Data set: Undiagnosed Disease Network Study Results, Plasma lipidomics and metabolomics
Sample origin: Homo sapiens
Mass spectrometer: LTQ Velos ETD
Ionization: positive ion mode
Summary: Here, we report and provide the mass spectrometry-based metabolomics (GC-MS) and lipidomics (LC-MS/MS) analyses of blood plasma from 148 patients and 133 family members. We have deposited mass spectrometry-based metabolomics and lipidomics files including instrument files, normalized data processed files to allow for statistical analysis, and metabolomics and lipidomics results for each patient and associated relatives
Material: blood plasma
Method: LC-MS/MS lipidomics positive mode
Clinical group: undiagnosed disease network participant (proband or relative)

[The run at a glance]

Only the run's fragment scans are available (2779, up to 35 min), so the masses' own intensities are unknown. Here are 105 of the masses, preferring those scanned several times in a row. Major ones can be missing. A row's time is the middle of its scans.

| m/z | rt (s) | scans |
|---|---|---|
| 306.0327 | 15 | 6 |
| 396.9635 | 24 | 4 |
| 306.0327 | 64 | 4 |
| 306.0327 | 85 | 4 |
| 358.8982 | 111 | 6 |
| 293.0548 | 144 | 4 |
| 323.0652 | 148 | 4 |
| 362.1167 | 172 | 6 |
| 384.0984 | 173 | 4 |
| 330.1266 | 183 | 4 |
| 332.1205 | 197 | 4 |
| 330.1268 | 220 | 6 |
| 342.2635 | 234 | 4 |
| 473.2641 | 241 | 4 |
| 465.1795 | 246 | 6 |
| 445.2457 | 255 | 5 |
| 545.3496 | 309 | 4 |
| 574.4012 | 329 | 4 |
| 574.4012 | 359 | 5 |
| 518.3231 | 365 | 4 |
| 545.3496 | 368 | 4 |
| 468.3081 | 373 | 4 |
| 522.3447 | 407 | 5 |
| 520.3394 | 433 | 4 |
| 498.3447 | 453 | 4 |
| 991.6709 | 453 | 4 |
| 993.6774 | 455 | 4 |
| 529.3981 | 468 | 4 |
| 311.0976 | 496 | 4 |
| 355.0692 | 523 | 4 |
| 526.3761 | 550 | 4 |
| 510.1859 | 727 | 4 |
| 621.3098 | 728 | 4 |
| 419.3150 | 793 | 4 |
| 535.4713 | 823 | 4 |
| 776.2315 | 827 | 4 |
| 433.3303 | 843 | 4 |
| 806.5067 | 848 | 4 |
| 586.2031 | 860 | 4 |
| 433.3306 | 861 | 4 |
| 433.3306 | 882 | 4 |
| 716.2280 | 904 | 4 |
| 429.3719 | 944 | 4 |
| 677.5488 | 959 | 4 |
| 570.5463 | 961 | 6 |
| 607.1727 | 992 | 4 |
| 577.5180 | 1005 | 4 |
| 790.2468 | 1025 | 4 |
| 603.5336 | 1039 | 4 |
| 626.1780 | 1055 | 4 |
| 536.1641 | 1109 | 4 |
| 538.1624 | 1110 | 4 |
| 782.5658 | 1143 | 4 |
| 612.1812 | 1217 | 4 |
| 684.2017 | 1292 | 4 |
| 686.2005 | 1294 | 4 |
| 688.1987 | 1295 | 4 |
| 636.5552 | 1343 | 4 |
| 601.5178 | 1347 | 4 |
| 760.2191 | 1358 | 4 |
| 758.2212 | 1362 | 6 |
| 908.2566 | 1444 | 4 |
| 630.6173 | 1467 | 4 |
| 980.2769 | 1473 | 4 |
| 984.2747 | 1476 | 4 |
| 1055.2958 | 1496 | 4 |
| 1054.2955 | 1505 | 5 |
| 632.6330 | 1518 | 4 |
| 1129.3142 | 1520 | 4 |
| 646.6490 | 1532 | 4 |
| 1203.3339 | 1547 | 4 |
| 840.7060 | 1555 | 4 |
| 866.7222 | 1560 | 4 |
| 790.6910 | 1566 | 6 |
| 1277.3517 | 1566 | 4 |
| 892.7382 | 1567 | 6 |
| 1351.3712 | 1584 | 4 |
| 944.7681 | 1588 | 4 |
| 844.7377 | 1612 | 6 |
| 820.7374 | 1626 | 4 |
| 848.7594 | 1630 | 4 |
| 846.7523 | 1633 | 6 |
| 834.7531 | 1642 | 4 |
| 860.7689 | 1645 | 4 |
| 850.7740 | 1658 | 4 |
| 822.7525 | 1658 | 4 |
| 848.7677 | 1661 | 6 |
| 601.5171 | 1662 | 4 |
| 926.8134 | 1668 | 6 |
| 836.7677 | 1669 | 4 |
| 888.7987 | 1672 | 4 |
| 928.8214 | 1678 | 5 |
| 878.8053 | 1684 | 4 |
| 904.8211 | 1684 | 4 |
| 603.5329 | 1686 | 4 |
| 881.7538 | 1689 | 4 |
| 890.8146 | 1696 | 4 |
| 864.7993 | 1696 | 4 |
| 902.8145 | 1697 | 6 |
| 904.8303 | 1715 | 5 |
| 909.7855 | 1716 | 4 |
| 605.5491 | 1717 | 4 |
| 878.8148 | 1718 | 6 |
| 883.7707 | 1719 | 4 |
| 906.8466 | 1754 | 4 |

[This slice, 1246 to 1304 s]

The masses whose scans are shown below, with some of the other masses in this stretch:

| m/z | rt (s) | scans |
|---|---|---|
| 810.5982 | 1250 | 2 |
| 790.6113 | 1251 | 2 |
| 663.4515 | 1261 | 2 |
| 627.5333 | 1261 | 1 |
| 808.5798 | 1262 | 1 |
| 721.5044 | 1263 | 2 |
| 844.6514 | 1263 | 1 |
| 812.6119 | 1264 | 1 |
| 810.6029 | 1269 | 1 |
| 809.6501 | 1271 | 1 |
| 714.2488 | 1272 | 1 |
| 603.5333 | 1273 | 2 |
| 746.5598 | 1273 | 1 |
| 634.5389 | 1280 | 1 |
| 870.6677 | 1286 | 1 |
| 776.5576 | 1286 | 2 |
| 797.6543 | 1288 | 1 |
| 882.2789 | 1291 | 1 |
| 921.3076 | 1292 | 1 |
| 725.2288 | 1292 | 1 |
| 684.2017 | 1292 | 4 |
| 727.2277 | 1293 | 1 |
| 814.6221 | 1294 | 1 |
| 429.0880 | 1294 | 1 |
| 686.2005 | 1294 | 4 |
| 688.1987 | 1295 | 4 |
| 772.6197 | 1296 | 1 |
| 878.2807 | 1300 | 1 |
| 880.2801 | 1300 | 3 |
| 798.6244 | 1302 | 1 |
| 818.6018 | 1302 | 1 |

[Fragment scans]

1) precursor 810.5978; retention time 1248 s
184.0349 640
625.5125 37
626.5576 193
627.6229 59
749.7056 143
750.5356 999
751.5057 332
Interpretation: Tentative composition C46H85NO8P+. Much of the strong signal is not assigned to this ion.

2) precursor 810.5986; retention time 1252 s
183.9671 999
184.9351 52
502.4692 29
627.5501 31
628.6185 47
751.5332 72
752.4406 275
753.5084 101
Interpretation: Tentative composition C46H85NO8P+. Much of the strong signal is not assigned to this ion.

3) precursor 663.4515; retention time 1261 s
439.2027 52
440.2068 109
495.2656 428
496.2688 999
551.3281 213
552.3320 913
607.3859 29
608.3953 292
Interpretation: Likely Tris(2,4-di-tert-butylphenyl)phosphate, CC(C)(C)c1ccc(OP(=O)(Oc2ccc(C(C)(C)C)cc2C(C)(C)C)Oc2ccc(C(C)(C)C)cc2C(C)(C)C)c(C(C)(C)C)c1 (C42H63O4P, [M+H]+).

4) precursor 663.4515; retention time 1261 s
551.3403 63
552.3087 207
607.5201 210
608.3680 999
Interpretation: Composition C42H64O4P+; not identified further. A better scan would help confirm this. Much of the strong signal is not assigned to this ion.

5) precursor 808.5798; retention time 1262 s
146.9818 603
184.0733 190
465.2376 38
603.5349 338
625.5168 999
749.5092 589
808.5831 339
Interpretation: Tentative composition C44H84NNaO8P+. (p = 0.64). Likely class: Glycerophospholipids.
Assigned peaks: 146.9818 = C2H5NaO4P+; 749.5092 = C41H75NaO8P+ loss of C3H9N; 808.5831 = C44H84NNaO8P+ (precursor)

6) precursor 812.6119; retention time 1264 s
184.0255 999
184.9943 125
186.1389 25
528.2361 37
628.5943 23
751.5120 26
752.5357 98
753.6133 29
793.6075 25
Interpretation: Composition C46H87NO8P+; not identified further. A better scan would help confirm this.

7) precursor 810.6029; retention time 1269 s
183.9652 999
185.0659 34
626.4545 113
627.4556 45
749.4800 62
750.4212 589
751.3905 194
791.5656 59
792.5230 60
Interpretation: Tentative composition C46H85NO8P+.

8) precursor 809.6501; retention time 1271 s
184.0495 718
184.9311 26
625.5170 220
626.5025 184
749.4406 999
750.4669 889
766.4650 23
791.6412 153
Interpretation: Tentative composition C47H90N2O6P+. A better scan would help confirm this. Much of the strong signal is not assigned to this ion.

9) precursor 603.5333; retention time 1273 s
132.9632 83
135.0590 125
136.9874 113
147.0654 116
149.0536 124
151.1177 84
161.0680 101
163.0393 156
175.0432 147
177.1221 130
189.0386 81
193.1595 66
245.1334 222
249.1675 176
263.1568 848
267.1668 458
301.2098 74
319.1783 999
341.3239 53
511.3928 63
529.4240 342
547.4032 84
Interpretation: Tentative composition C39H71O4+. Much of the strong signal is not assigned to this ion.

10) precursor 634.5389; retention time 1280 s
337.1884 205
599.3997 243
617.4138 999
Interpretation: Tentative composition C39H72NO5+. A better scan would help confirm this. Much of the strong signal is not assigned to this ion.

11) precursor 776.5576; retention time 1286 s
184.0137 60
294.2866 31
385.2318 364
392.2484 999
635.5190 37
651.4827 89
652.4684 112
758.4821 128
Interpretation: Composition C45H79NO7P+; not identified further. (p = 0.97). Likely class: Glycerophospholipids. A better scan would help confirm this.
Assigned peaks: 652.4684 = C37H67NO6P+ loss of C8H12O

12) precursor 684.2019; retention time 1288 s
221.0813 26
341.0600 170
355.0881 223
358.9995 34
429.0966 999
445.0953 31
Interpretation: Reads as siloxane background ion. A better scan would help confirm this. (p = 0.93)

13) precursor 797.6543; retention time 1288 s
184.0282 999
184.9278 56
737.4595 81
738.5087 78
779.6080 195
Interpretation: A weak lead: SM 41:3;O2, C46H89N2O6P, [M+H]+. A better scan would help confirm this. (p = 0.61).
Assigned peaks: 184.0282 = C8H9O3P+•

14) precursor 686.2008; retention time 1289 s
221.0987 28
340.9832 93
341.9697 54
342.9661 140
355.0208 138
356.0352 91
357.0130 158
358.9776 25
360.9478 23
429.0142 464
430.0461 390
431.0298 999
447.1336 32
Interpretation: Reads as siloxane background ion. A better scan would help confirm this. (p = 0.93)

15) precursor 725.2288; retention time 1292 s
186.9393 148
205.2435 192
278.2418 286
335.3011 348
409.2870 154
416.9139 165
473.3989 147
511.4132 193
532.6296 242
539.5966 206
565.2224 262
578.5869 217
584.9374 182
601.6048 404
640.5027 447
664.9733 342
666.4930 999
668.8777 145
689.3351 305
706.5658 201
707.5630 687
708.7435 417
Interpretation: Tentative composition C33H41O18+. A better scan would help confirm this. Much of the strong signal is not assigned to this ion.

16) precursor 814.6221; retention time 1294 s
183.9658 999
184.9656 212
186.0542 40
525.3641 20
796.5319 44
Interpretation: Tentative composition C46H87NO8P+. The selected precursor is its M+2 isotope peak.

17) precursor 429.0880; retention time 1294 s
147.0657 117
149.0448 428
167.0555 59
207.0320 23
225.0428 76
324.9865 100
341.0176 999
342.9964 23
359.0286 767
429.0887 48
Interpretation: Reads as siloxane background ion. (p = 0.95)

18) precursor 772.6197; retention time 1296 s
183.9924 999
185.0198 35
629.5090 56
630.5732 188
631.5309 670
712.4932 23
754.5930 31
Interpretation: Tentative composition C44H87NO7P+. (p = 0.66).
Assigned peaks: 183.9924 = C7H5O4P+•

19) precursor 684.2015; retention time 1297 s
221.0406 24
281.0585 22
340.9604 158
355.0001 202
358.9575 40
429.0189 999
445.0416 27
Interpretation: Reads as siloxane background ion. A better scan would help confirm this. (p = 0.93)

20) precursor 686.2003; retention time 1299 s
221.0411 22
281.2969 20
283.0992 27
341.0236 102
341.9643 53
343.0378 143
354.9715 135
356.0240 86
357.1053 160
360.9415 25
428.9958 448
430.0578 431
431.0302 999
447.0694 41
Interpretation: Reads as siloxane background ion. A better scan would help confirm this. (p = 0.93)

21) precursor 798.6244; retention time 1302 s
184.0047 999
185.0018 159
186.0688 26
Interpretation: Tentative composition C46H87NO7P+. The selected precursor is its M+2 isotope peak.

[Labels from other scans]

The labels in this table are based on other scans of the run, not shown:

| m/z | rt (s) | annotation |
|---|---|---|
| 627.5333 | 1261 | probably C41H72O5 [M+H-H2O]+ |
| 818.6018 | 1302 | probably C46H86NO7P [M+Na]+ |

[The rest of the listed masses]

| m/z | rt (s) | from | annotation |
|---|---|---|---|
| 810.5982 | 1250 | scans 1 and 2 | tentatively C46H85NO8P+ (the spectrum may be mixed) |
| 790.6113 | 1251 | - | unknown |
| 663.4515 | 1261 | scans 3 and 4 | likely Tris(2,4-di-tert-butylphenyl)phosphate, C42H63O4P [M+H]+, usually a lab contaminant |
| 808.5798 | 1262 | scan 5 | tentatively C44H84NNaO8P+ |
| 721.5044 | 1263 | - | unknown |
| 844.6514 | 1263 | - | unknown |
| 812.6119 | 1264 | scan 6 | probably C46H87NO8P+ |
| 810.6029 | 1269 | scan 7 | tentatively C46H85NO8P+ |
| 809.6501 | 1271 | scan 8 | tentatively C47H90N2O6P+ (the spectrum may be mixed) |
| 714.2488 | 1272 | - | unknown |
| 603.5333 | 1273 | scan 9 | tentatively C39H71O4+ (the spectrum may be mixed) |
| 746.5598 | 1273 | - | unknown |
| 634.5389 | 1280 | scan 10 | tentatively C39H72NO5+ (the spectrum may be mixed) |
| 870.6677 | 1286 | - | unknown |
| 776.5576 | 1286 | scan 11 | probably C45H79NO7P+ |
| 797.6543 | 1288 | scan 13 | tentatively SM 41:3;O2, C46H89N2O6P [M+H]+ |
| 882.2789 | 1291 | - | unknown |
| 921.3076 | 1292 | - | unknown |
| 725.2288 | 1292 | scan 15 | tentatively C33H41O18+ (the spectrum may be mixed) |
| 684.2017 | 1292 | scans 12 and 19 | probably a siloxane background ion |
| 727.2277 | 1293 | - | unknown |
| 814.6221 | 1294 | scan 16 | perhaps an isotope peak of C46H87NO8P+ |
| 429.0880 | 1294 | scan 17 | probably a siloxane background ion |
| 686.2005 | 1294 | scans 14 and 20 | probably a siloxane background ion |
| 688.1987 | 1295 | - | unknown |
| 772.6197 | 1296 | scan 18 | tentatively C44H87NO7P+ |
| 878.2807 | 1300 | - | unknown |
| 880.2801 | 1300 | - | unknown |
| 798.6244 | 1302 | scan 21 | perhaps an isotope peak of C46H87NO7P+ |